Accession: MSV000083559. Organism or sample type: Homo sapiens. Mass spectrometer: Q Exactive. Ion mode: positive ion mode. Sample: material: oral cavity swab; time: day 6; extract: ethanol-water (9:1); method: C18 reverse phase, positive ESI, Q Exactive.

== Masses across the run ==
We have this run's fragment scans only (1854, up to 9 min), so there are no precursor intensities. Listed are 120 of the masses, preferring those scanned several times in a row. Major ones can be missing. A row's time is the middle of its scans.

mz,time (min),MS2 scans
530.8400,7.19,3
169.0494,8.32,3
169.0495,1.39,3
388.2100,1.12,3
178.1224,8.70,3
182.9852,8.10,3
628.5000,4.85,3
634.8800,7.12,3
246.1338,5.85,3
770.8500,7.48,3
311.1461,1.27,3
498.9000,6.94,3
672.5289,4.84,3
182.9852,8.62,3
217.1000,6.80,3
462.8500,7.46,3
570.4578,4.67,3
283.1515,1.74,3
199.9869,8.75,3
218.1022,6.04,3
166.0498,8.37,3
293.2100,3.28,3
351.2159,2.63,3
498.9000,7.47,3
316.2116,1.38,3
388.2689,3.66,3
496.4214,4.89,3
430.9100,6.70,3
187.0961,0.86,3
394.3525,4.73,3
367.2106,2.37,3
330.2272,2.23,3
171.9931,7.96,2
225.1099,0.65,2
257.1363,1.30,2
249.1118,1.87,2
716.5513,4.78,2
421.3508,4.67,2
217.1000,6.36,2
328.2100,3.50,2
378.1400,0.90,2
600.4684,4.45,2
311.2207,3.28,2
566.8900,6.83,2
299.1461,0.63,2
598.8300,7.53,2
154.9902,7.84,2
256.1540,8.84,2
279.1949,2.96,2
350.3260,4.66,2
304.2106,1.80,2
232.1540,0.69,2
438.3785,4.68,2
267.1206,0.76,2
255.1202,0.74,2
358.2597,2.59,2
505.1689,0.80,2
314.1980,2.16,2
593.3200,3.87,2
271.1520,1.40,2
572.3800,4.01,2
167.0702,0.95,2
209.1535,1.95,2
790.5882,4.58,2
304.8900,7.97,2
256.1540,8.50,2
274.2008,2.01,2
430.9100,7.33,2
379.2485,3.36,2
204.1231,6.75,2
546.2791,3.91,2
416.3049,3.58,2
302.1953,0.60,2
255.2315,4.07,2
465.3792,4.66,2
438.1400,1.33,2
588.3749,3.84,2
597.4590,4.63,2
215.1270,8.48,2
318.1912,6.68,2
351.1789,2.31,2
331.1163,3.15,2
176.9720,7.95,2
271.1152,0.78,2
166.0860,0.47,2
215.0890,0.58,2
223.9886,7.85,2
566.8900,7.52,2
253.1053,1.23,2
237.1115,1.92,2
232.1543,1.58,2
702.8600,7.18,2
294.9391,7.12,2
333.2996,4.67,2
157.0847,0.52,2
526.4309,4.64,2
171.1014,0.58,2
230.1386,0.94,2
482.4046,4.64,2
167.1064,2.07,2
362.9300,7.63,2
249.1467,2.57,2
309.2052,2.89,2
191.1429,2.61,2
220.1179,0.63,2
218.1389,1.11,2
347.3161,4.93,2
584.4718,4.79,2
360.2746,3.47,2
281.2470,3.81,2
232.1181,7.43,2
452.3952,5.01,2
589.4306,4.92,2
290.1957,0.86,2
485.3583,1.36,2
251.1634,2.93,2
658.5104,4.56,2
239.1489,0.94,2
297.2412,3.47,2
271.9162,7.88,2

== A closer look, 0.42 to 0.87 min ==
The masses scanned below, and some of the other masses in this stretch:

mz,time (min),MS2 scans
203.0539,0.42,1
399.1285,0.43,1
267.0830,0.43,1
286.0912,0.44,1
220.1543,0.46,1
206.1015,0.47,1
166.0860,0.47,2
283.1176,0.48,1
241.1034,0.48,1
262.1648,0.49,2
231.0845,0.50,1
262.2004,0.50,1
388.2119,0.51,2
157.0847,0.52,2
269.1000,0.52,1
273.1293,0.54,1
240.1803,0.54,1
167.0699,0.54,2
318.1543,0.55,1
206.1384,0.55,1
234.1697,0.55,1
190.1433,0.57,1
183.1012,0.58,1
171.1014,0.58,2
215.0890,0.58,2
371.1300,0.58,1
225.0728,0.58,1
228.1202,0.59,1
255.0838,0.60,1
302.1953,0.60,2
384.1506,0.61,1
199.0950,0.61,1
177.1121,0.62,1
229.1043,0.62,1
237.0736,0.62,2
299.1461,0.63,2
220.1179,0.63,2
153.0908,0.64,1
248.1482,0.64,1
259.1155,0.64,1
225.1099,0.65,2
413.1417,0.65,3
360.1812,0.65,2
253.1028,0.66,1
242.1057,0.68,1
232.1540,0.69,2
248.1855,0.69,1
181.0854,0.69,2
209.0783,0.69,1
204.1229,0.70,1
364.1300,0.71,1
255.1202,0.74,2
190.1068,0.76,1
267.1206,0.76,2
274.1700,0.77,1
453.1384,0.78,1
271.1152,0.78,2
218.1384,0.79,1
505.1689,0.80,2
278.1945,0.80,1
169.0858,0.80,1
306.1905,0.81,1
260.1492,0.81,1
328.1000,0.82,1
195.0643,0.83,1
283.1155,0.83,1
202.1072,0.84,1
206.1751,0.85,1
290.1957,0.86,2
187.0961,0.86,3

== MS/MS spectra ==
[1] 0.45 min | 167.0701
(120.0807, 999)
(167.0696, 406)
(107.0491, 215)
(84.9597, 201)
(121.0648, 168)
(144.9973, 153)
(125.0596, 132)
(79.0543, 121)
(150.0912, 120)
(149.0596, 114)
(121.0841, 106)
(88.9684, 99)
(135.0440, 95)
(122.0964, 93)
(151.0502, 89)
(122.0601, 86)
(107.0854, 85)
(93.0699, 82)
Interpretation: Neutral losses: H2O to 149.0596, C2H2O to 125.0596, CH2O2 to 121.0648, C2H4O2 to 107.0491. Low-mass fragments fit 107.0854 C8H11+, 93.0699 C7H9+, 79.0543 C6H7+.

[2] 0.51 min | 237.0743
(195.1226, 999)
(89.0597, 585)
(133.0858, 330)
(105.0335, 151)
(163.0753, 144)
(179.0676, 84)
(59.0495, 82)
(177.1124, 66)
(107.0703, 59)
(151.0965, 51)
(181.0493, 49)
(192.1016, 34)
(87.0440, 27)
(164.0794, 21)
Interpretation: Neutral losses: C2H2O3 to 163.0753. Low-mass fragments fit 107.0703 C4H11O3+, 89.0597 C4H9O2+, 59.0495 C3H7O+.

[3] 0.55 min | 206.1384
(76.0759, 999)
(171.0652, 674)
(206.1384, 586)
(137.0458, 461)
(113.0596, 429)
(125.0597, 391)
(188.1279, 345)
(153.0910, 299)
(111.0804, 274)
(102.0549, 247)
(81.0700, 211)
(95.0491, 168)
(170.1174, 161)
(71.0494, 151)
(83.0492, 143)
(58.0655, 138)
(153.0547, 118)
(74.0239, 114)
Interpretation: [M+H]+ of C9H19NO4; probably Dexpanthenol, CC(C)(CO)C(O)C(=O)NCCCO or a near isomer.
Peak formulas, by exact mass:
- 206.1384: C9H20NO4+ precursor
- 188.1279: C9H18NO3+ (H2O lost)
- 170.1174: C9H16NO2+ (2 H2O lost)
- 153.0910: C9H13O2+ (2 H2O + NH3 lost)
- 125.0597: C7H9O2+
- 113.0596: C6H9O2+
- 111.0804: C7H11O+
- 102.0549: C4H8NO2+
- 95.0491: C6H7O+
- 83.0492: C5H7O+
- 81.0700: C6H9+
- 76.0759: C3H10NO+
- 74.0239: C2H4NO2+
- 71.0494: C4H7O+
- 58.0655: C3H8N+
Structure candidates for C9H19NO4 [M+H]+, most likely first:
- 49% Dexpanthenol, CC(C)(CO)C(O)C(=O)NCCCO
- 4% 2,4-dihydroxy-N-(3-hydroxypropyl)-2,3-dimethylbutanamide, CC(CO)C(C)(O)C(=O)NCCCO
- 3% CC(C)(CO)C(O)C(=O)OCCCN (in silico)
- 44% other

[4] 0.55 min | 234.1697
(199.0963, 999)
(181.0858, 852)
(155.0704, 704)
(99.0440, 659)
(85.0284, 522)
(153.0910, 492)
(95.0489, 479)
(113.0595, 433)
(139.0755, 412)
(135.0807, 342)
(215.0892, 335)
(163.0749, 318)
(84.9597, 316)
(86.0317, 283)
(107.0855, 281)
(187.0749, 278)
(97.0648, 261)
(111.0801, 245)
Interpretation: C11H24NO4+; most likely C11H20O4 as [M+NH4]+. No structure assigned. This scan alone may not settle the call.
Peak formulas, by exact mass:
- 153.0910: C9H13O2+
- 139.0755: C8H11O2+
- 135.0807: C9H11O+
- 113.0595: C6H9O2+
- 111.0801: C7H11O+
- 107.0855: C8H11+
- 99.0440: C5H7O2+
- 97.0648: C6H9O+
- 95.0489: C6H7O+
- 85.0284: C4H5O2+

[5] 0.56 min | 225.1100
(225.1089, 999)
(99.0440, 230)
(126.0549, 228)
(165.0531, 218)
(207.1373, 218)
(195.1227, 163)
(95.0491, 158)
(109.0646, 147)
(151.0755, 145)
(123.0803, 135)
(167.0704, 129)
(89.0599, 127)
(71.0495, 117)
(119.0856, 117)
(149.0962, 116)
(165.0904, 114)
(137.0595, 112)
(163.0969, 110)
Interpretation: C10H18NaO4+; most likely C10H18O4 as [M+Na]+. No structure assigned. This scan alone may not settle the call.
Peak formulas, by exact mass:
- 225.1089: C10H18NaO4+ precursor
- 165.0904: C10H13O2+
- 165.0531: C7H10NaO3+ (C3H8O lost)
- 163.0969: C7H15O4+ (C3H3Na lost)
- 151.0755: C9H11O2+
- 149.0962: C10H13O+
- 137.0595: C8H9O2+
- 119.0856: C9H11+
- 109.0646: C7H9O+
- 99.0440: C5H7O2+
- 95.0491: C6H7O+
- 89.0599: C4H9O2+
- 71.0495: C4H7O+

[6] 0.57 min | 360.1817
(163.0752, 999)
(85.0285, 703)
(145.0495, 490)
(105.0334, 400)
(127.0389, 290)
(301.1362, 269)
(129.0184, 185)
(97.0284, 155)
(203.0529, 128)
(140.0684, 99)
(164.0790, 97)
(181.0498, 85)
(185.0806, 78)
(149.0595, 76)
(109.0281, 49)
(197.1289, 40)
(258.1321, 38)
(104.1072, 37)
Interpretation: Composition C20H26NO5+; not identified further. This scan alone may not settle the call.
Peak formulas, by exact mass:
- 185.0806: C9H13O4+
- 181.0498: C9H9O4+
- 163.0752: C10H11O2+
- 149.0595: C9H9O2+
- 145.0495: C6H9O4+
- 129.0184: C5H5O4+
- 127.0389: C6H7O3+
- 109.0281: C6H5O2+
- 105.0334: C7H5O+
- 97.0284: C5H5O2+
- 85.0285: C4H5O2+

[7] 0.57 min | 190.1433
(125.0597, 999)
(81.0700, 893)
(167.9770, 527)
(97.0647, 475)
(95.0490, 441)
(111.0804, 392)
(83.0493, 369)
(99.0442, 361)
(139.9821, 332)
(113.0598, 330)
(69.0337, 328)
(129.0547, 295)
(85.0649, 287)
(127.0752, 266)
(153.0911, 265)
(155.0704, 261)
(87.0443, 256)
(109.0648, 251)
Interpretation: C9H20NO3+; most likely C9H16O3 as [M+NH4]+. No structure assigned.
Peak formulas, by exact mass:
- 127.0752: C7H11O2+
- 113.0598: C6H9O2+
- 111.0804: C7H11O+
- 109.0648: C7H9O+
- 99.0442: C5H7O2+
- 97.0647: C6H9O+
- 95.0490: C6H7O+
- 87.0443: C4H7O2+
- 85.0649: C5H9O+
- 83.0493: C5H7O+
- 81.0700: C6H9+
- 69.0337: C4H5O+

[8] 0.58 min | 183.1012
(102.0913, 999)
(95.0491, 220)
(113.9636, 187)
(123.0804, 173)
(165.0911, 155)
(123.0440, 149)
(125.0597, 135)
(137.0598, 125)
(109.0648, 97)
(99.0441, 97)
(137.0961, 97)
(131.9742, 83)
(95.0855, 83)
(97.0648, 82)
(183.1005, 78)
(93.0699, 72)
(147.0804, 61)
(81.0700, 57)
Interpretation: C10H15O3+; most likely C10H14O3 as [M+H]+. No structure assigned. Some main peaks are unassigned, so the spectrum may be mixed.

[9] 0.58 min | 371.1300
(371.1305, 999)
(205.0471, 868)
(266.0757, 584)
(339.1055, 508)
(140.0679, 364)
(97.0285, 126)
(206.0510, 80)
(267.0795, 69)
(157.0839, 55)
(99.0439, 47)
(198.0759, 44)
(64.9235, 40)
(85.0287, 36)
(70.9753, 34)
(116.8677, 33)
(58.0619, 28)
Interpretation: Neutral losses: CH4O to 339.1055. Low-mass fragments fit 97.0285 C5H5O2+.

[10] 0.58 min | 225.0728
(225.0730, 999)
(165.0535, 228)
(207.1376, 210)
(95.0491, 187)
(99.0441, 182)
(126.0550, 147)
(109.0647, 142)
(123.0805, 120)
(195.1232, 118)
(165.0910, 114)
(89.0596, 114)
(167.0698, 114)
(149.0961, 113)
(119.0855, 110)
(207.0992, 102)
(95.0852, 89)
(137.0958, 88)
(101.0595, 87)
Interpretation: C9H14NaO5+; most likely C9H14O5 as [M+Na]+. No structure assigned. This scan alone may not settle the call.
Peak formulas, by exact mass:
- 225.0730: C9H14NaO5+ precursor
- 167.0698: C9H11O3+
- 109.0647: C7H9O+
- 101.0595: C5H9O2+
- 99.0441: C5H7O2+
- 95.0852: C7H11+
- 95.0491: C6H7O+
- 89.0596: C4H9O2+

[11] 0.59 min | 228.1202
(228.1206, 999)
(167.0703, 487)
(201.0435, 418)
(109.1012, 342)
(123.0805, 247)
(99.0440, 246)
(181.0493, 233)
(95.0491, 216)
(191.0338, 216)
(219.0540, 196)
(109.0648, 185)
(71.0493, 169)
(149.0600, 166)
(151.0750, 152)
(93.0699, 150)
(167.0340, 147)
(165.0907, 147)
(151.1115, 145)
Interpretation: Elutes with scan 3, and the two masses fit one molecule, C9H19NO4, as [M+H]+ there and [M+Na]+ here. So this ion is probably C9H19NNaO4+.
Peak formulas, by exact mass:
- 228.1206: C9H19NNaO4+ precursor
- 151.0750: C9H11O2+
- 109.1012: C8H13+
- 109.0648: C7H9O+
- 99.0440: C5H7O2+
- 95.0491: C6H7O+
- 93.0699: C7H9+
- 71.0493: C4H7O+

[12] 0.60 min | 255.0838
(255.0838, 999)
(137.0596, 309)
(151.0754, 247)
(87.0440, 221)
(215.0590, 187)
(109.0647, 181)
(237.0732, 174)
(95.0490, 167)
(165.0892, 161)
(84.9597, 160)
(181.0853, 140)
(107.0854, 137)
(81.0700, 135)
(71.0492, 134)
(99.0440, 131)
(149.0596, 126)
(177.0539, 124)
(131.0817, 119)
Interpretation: C10H16NaO6+; most likely C10H16O6 as [M+Na]+. No structure assigned.
Peak formulas, by exact mass:
- 255.0838: C10H16NaO6+ precursor
- 237.0732: C10H14NaO5+ (H2O lost)
- 181.0853: C10H13O3+
- 177.0539: C10H9O3+
- 165.0892: C8H14NaO2+ (C2H2O4 lost)
- 151.0754: C9H11O2+
- 149.0596: C9H9O2+
- 137.0596: C8H9O2+
- 109.0647: C7H9O+
- 107.0854: C8H11+
- 99.0440: C5H7O2+
- 95.0490: C6H7O+
- 87.0440: C4H7O2+
- 81.0700: C6H9+
- 71.0492: C4H7O+

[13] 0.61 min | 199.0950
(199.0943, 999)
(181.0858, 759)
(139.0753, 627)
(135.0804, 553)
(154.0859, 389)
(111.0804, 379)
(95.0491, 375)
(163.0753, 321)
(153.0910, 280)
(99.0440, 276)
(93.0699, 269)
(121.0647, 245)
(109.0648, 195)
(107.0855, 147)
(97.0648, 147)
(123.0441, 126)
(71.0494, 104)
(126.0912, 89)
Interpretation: Low-mass fragments fit 107.0855 C8H11+, 93.0699 C7H9+, 71.0494 C4H7O+.

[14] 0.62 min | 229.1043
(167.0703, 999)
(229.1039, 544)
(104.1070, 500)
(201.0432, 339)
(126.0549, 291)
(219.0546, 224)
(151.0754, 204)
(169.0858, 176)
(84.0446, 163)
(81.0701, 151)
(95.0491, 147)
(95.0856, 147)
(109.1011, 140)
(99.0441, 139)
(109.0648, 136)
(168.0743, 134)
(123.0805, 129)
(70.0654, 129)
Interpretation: Low-mass fragments fit 84.0446 C4H6NO+, 70.0654 C4H8N+.

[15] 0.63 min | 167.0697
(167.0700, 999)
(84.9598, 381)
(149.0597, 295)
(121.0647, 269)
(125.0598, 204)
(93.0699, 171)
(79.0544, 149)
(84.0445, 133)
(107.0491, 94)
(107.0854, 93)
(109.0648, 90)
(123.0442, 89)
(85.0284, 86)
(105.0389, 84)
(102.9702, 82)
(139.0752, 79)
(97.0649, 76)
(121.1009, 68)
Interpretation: Appears at about the same time as scan 10, and the two masses fit one molecule, C9H14O5, as [M+Na]+ there and [M+H-2H2O]+ here. The ion is then C9H11O3+.
Peak formulas, by exact mass:
- 167.0700: C9H11O3+ precursor
- 149.0597: C9H9O2+ (H2O lost)
- 139.0752: C8H11O2+ (CO lost)
- 125.0598: C7H9O2+ (C2H2O lost)
- 123.0442: C7H7O2+ (C2H4O lost)
- 121.0647: C8H9O+ (CH2O2 lost)
- 109.0648: C7H9O+ (C2H2O2 lost)
- 107.0491: C7H7O+ (C2H4O2 lost)
- 97.0649: C6H9O+ (C3H2O2 lost)
- 93.0699: C7H9+ (C2H2O3 lost)
- 85.0284: C4H5O2+ (C5H6O lost)
- 79.0544: C6H7+ (C3H4O3 lost)

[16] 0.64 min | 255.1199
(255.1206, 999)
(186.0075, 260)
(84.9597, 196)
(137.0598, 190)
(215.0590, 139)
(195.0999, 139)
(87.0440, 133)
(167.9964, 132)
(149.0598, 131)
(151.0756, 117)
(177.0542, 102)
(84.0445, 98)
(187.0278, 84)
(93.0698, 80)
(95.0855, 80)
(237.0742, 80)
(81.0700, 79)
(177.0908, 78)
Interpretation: C11H20NaO5+; most likely C11H20O5 as [M+Na]+. No structure assigned. This scan alone may not settle the call.
Peak formulas, by exact mass:
- 255.1206: C11H20NaO5+ precursor
- 195.0999: C9H16NaO3+ (C2H4O2 lost)
- 177.0908: C11H13O2+
- 151.0756: C9H11O2+
- 149.0598: C9H9O2+
- 137.0598: C8H9O2+
- 95.0855: C7H11+
- 93.0698: C7H9+
- 87.0440: C4H7O2+
- 81.0700: C6H9+

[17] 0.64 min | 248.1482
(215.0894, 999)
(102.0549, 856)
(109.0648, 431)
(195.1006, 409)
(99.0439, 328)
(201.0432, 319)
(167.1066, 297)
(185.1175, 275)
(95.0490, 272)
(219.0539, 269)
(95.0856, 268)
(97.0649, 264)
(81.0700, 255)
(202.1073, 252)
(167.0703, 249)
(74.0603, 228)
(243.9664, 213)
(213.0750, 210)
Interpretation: Ion formula probably C11H22NO5+. This scan alone may not settle the call.
Peak formulas, by exact mass:
- 202.1073: C9H16NO4+ (C2H6O lost)
- 195.1006: C11H15O3+ (2 H2O + NH3 lost)
- 185.1175: C10H17O3+ (CH5NO2 lost)
- 167.1066: C10H15O2+
- 167.0703: C9H11O3+
- 109.0648: C7H9O+
- 99.0439: C5H7O2+
- 97.0649: C6H9O+
- 95.0856: C7H11+
- 95.0490: C6H7O+
- 81.0700: C6H9+

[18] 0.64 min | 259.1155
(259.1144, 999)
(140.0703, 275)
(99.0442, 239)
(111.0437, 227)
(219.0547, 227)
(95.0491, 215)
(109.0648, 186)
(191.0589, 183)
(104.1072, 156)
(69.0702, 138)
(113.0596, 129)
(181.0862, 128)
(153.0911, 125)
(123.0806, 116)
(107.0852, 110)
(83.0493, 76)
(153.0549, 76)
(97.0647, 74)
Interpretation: Low-mass fragments fit 107.0852 C8H11+, 104.1072 C5H14NO+, 83.0493 C5H7O+, 69.0702 C5H9+.

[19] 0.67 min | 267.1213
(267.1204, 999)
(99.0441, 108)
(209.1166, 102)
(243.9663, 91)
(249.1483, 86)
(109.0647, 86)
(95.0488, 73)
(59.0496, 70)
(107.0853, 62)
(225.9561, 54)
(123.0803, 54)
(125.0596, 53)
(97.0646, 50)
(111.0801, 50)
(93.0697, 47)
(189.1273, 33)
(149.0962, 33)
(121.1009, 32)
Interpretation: Low-mass fragments fit 149.0962 C10H13O+, 107.0853 C8H11+, 93.0697 C7H9+, 59.0496 C3H7O+.

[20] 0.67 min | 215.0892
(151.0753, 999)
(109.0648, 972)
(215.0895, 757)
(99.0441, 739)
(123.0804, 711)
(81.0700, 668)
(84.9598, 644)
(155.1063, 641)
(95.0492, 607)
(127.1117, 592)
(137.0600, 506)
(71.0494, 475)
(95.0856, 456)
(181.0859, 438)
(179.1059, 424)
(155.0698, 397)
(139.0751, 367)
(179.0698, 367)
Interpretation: Ion formula probably C8H16NaO5+. The call may need more than this one scan.
Peak formulas, by exact mass:
- 215.0895: C8H16NaO5+ precursor
- 155.0698: C8H11O3+
- 139.0751: C8H11O2+
- 137.0600: C8H9O2+
- 109.0648: C7H9O+
- 99.0441: C5H7O2+
- 95.0856: C7H11+
- 95.0492: C6H7O+
- 81.0700: C6H9+
- 71.0494: C4H7O+

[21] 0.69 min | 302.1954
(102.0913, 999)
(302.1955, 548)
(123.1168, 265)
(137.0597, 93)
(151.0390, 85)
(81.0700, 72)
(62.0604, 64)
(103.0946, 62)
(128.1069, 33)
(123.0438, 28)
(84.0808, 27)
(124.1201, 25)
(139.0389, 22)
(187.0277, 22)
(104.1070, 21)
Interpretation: [M+H]+ of C15H27NO5; best candidate, uncertain: CC1(C)CC(OC(=O)CCC(=O)O)CC(C)(C)N1CCO.
Peak formulas, by exact mass:
- 302.1955: C15H28NO5+ precursor
- 151.0390: C8H7O3+
- 137.0597: C8H9O2+
- 123.1168: C9H15+
- 102.0913: C5H12NO+
- 81.0700: C6H9+
- 62.0604: C2H8NO+
Structure candidates for C15H27NO5 [M+H]+, most likely first:
- 64% CC1(C)CC(OC(=O)CCC(=O)O)CC(C)(C)N1CCO
- 5% CC1(C)CC(O)CC(C)(C)N1CCOC(=O)CCC(=O)O
- 4% CCON1C(C)(C)CC(OC(=O)CCC(=O)O)CC1(C)C
- 3% CC(O)N1C(C)(C)CC(OC(=O)CCC(=O)O)CC1(C)C
- 24% other

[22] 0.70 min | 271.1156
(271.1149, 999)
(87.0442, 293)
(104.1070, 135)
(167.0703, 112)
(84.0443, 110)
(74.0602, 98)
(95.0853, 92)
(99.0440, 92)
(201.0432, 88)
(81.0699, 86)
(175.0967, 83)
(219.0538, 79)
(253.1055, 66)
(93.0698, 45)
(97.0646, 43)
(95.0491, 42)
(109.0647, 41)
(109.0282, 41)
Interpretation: C11H20NaO6+; most likely C11H20O6 as [M+Na]+. No structure assigned. This scan alone may not settle the call.
Peak formulas, by exact mass:
- 271.1149: C11H20NaO6+ precursor
- 253.1055: C11H18NaO5+ (H2O lost)
- 175.0967: C8H15O4+ (C3H5NaO2 lost)
- 167.0703: C9H11O3+
- 109.0647: C7H9O+
- 109.0282: C6H5O2+
- 99.0440: C5H7O2+
- 97.0646: C6H9O+
- 95.0853: C7H11+
- 95.0491: C6H7O+
- 93.0698: C7H9+
- 87.0442: C4H7O2+
- 81.0699: C6H9+

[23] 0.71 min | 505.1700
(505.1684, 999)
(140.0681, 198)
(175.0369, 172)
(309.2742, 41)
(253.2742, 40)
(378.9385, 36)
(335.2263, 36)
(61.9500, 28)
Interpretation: Ion formula probably C23H30NaO11+. This scan alone may not settle the call.

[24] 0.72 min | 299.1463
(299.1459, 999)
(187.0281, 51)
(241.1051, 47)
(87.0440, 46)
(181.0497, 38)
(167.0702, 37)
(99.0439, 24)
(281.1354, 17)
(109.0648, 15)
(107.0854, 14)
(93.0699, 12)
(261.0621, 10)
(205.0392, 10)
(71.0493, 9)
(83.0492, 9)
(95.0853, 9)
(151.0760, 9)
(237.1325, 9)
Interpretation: C13H24NaO6+; most likely C13H24O6 as [M+Na]+. No structure assigned.
Peak formulas, by exact mass:
- 299.1459: C13H24NaO6+ precursor
- 281.1354: C13H22NaO5+ (H2O lost)
- 241.1051: C10H18NaO5+ (C3H6O lost)
- 237.1325: C10H21O6+ (C3H3Na lost)
- 151.0760: C9H11O2+
- 109.0648: C7H9O+
- 107.0854: C8H11+
- 99.0439: C5H7O2+
- 95.0853: C7H11+
- 93.0699: C7H9+
- 87.0440: C4H7O2+
- 83.0492: C5H7O+
- 71.0493: C4H7O+
Structure candidates for C13H24O6 [M+Na]+, most likely first:
- 6% CC1(C)OCC(C(O)C(O)C2(C)COC(C)(C)O2)O1
- 5% 1,3-bis(2,2-dimethyl-1,3-dioxolan-4-yl)propane-1,2-diol, CC1(C)OCC(CC(O)C(O)C2COC(C)(C)O2)O1
- 89% other

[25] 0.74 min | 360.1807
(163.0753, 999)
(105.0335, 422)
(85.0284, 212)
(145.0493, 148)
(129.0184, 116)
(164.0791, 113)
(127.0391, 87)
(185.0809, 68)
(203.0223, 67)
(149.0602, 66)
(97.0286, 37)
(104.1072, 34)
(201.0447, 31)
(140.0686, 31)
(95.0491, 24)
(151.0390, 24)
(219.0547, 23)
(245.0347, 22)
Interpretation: Composition C20H26NO5+; not identified further. This scan alone may not settle the call.
Peak formulas, by exact mass:
- 185.0809: C9H13O4+
- 163.0753: C10H11O2+
- 149.0602: C9H9O2+
- 145.0493: C6H9O4+
- 129.0184: C5H5O4+
- 127.0391: C6H7O3+
- 105.0335: C7H5O+
- 85.0284: C4H5O2+

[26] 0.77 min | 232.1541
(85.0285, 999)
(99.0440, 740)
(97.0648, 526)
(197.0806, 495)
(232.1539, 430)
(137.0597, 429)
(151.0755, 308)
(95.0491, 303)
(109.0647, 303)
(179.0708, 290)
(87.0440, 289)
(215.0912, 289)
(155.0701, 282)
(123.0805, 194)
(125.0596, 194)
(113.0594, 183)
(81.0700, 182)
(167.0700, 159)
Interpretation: Lipid: CAR 4:0 (C11H21NO4, [M+H]+).
Peak formulas, by exact mass:
- 232.1539: C11H22NO4+ precursor
- 155.0701: C8H11O3+
- 151.0755: C9H11O2+
- 137.0597: C8H9O2+
- 125.0596: C7H9O2+
- 113.0594: C6H9O2+
- 109.0647: C7H9O+
- 99.0440: C5H7O2+
- 97.0648: C6H9O+
- 95.0491: C6H7O+
- 87.0440: C4H7O2+
- 85.0285: C4H5O2+
- 81.0700: C6H9+

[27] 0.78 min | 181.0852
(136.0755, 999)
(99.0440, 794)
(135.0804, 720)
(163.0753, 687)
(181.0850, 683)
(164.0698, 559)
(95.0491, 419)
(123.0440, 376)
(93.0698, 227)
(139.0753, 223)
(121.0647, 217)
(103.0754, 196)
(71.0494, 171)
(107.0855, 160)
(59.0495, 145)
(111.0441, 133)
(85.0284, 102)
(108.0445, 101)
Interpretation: Composition C10H13O3+; not identified further. This scan alone may not settle the call.
Peak formulas, by exact mass:
- 181.0850: C10H13O3+ precursor
- 163.0753: C10H11O2+ (H2O lost)
- 139.0753: C8H11O2+ (C2H2O lost)
- 135.0804: C9H11O+ (CH2O2 lost)
- 123.0440: C7H7O2+ (C3H6O lost)
- 121.0647: C8H9O+ (C2H4O2 lost)
- 111.0441: C6H7O2+ (C4H6O lost)
- 107.0855: C8H11+ (C2H2O3 lost)
- 99.0440: C5H7O2+ (C5H6O lost)
- 95.0491: C6H7O+ (C4H6O2 lost)
- 93.0698: C7H9+ (C3H4O3 lost)
- 85.0284: C4H5O2+ (C6H8O lost)
- 71.0494: C4H7O+
- 59.0495: C3H7O+

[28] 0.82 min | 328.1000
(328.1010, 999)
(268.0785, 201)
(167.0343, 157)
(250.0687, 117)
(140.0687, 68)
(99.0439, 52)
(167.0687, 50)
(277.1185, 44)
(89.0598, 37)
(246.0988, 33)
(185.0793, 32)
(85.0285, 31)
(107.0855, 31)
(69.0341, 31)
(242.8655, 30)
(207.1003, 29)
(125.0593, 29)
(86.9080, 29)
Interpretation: Ion formula probably C12H19NNaO8+.
Peak formulas, by exact mass:
- 328.1010: C12H19NNaO8+ precursor
- 268.0785: C10H15NNaO6+ (C2H4O2 lost)
- 250.0687: C10H13NNaO5+ (C2H6O3 lost)
- 207.1003: C10H16NaO3+
- 185.0793: C7H14NaO4+
- 167.0687: C7H12NaO3+
- 167.0343: C8H7O4+
- 140.0687: C5H11NNaO2+
- 125.0593: C7H9O2+
- 107.0855: C8H11+
- 99.0439: C5H7O2+
- 89.0598: C4H9O2+
- 85.0285: C4H5O2+
- 69.0341: C4H5O+

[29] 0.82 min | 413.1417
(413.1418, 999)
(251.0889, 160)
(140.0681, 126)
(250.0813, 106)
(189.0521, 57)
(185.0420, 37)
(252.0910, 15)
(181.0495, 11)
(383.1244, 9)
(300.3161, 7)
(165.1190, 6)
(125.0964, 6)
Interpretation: C17H26NaO10+; most likely C17H26O10 as [M+Na]+. No structure assigned.
Peak formulas, by exact mass:
- 413.1418: C17H26NaO10+ precursor
- 251.0889: C11H16NaO5+
- 250.0813: C11H15NaO5+•
- 189.0521: C9H10NaO3+
- 185.0420: C6H10NaO5+
- 181.0495: C9H9O4+
Structure candidates for C17H26O10 [M+Na]+, most likely first:
- 48% COc1cc(CC(O)CO)cc(OC)c1OC1OC(CO)C(O)C(O)C1O
- 52% other

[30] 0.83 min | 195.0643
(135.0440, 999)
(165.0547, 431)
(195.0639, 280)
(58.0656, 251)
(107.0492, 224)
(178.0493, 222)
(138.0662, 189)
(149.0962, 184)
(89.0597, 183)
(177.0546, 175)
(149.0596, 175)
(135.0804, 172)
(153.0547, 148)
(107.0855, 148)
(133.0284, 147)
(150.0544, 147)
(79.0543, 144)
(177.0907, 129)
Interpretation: C10H11O4+; most likely C10H10O4 as [M+H]+. No structure assigned.
Peak formulas, by exact mass:
- 195.0639: C10H11O4+ precursor
- 177.0546: C10H9O3+ (H2O lost)
- 165.0547: C9H9O3+ (CH2O lost)
- 153.0547: C8H9O3+ (C2H2O lost)
- 149.0596: C9H9O2+ (CH2O2 lost)
- 135.0440: C8H7O2+ (C2H4O2 lost)
- 133.0284: C8H5O2+ (C2H6O2 lost)
- 107.0855: C8H11+ (C2O4 lost)
- 107.0492: C7H7O+ (C3H4O3 lost)
- 79.0543: C6H7+

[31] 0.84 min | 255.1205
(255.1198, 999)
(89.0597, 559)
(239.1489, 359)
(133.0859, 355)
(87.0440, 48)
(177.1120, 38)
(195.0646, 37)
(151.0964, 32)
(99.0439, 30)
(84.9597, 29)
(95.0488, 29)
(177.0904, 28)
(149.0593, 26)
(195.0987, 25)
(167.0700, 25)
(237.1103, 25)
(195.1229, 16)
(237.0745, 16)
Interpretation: C11H20NaO5+; most likely C11H20O5 as [M+Na]+. No structure assigned. This scan alone may not settle the call.
Peak formulas, by exact mass:
- 255.1198: C11H20NaO5+ precursor
- 237.1103: C11H18NaO4+ (H2O lost)
- 195.0987: C9H16NaO3+ (C2H4O2 lost)
- 177.1120: C8H17O4+ (C3H3NaO lost)
- 177.0904: C11H13O2+
- 167.0700: C9H11O3+
- 151.0964: C6H15O4+
- 149.0593: C9H9O2+
- 133.0859: C6H13O3+
- 99.0439: C5H7O2+
- 95.0488: C6H7O+
- 89.0597: C4H9O2+
- 87.0440: C4H7O2+

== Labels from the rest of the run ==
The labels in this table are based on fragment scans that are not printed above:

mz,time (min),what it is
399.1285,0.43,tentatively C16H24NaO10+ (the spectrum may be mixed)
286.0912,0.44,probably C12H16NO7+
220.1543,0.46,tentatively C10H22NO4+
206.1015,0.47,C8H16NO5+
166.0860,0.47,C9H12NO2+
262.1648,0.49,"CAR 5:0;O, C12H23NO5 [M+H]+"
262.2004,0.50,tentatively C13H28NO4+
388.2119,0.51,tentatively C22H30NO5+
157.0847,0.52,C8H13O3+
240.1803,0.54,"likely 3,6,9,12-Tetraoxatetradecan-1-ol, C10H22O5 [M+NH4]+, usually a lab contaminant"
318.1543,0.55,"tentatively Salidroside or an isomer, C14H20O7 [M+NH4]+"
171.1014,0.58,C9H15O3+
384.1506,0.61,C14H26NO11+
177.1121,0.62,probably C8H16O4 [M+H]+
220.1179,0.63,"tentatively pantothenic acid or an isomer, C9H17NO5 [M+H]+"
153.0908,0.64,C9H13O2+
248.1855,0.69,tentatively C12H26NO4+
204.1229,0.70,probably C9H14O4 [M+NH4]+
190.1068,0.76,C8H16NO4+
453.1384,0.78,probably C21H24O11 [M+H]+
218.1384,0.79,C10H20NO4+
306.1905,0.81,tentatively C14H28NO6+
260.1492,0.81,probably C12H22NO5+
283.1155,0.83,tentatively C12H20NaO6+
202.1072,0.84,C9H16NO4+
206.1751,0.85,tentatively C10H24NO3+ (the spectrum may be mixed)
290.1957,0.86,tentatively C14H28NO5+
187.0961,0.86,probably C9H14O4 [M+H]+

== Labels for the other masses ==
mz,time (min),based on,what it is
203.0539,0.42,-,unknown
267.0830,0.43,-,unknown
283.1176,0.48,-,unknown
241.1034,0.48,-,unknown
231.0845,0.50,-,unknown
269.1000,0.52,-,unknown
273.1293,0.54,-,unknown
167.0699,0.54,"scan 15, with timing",probably [M+H-2H2O]+ of the molecule that gives 225.0728 (C9H14O5)
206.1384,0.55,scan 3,"likely Dexpanthenol or an isomer, C9H19NO4 [M+H]+"
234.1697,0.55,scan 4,probably C11H20O4 [M+NH4]+
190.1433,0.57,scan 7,probably C9H16O3 [M+NH4]+
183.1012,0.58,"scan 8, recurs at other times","probably C10H14O3 [M+H]+ (the spectrum may be mixed) (perhaps background, or a peak's tail)"
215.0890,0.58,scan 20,tentatively C8H16NaO5+
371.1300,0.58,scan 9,unknown
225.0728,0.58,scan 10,probably C9H14O5 [M+Na]+
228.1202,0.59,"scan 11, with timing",probably [M+Na]+ of the molecule that gives 206.1384 (likely Dexpanthenol or an isomer)
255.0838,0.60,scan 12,probably C10H16O6 [M+Na]+
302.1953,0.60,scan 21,"tentatively CC1(C)CC(OC(=O)CCC(=O)O)CC(C)(C)N1CCO, C15H27NO5 [M+H]+, usually a lab contaminant"
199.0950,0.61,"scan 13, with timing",probably [M+Na]+ of the molecule that gives 177.1121 (C8H16O4)
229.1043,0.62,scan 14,unknown
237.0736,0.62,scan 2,unknown
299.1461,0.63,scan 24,probably C13H24O6 [M+Na]+
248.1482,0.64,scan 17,tentatively C11H22NO5+
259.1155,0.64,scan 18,unknown
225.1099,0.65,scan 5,probably C10H18O4 [M+Na]+
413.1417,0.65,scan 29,probably C17H26O10 [M+Na]+
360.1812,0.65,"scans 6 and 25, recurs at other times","probably C20H26NO5+ (perhaps background, or a peak's tail)"
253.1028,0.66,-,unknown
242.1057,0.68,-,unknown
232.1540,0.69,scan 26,"CAR 4:0, C11H21NO4 [M+H]+"
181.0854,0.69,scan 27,probably C10H13O3+
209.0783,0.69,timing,probably [M+Na]+ of the molecule that gives 204.1229 (C9H14O4)
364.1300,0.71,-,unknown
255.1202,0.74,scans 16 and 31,probably C11H20O5 [M+Na]+
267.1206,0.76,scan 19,unknown
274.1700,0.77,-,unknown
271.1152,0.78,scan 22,probably C11H20O6 [M+Na]+
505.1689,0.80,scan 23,tentatively C23H30NaO11+
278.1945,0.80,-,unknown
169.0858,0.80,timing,probably [M+H-H2O]+ of the molecule that gives 187.0961 (C9H14O4)
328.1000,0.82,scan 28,tentatively C12H19NNaO8+
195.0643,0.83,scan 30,probably C10H10O4 [M+H]+

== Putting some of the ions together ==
- At 0.55 min, 2 masses probably come from one molecule, likely Dexpanthenol or an isomer (C9H19NO4): 206.1384 [M+H]+ and 228.1202 [M+Na]+.
- At 0.58 min, 2 masses probably come from one molecule, C9H14O5: 225.0728 [M+Na]+ and 167.0699 [M+H-2H2O]+.
- At 0.62 min, 2 masses probably come from one molecule, C8H16O4: 177.1121 [M+H]+ and 199.0950 [M+Na]+.
- At 0.70 min, 2 masses probably come from one molecule, C9H14O4: 204.1229 [M+NH4]+ and 209.0783 [M+Na]+.
- At 0.86 min, 2 masses probably come from one molecule, C9H14O4: 187.0961 [M+H]+ and 169.0858 [M+H-H2O]+.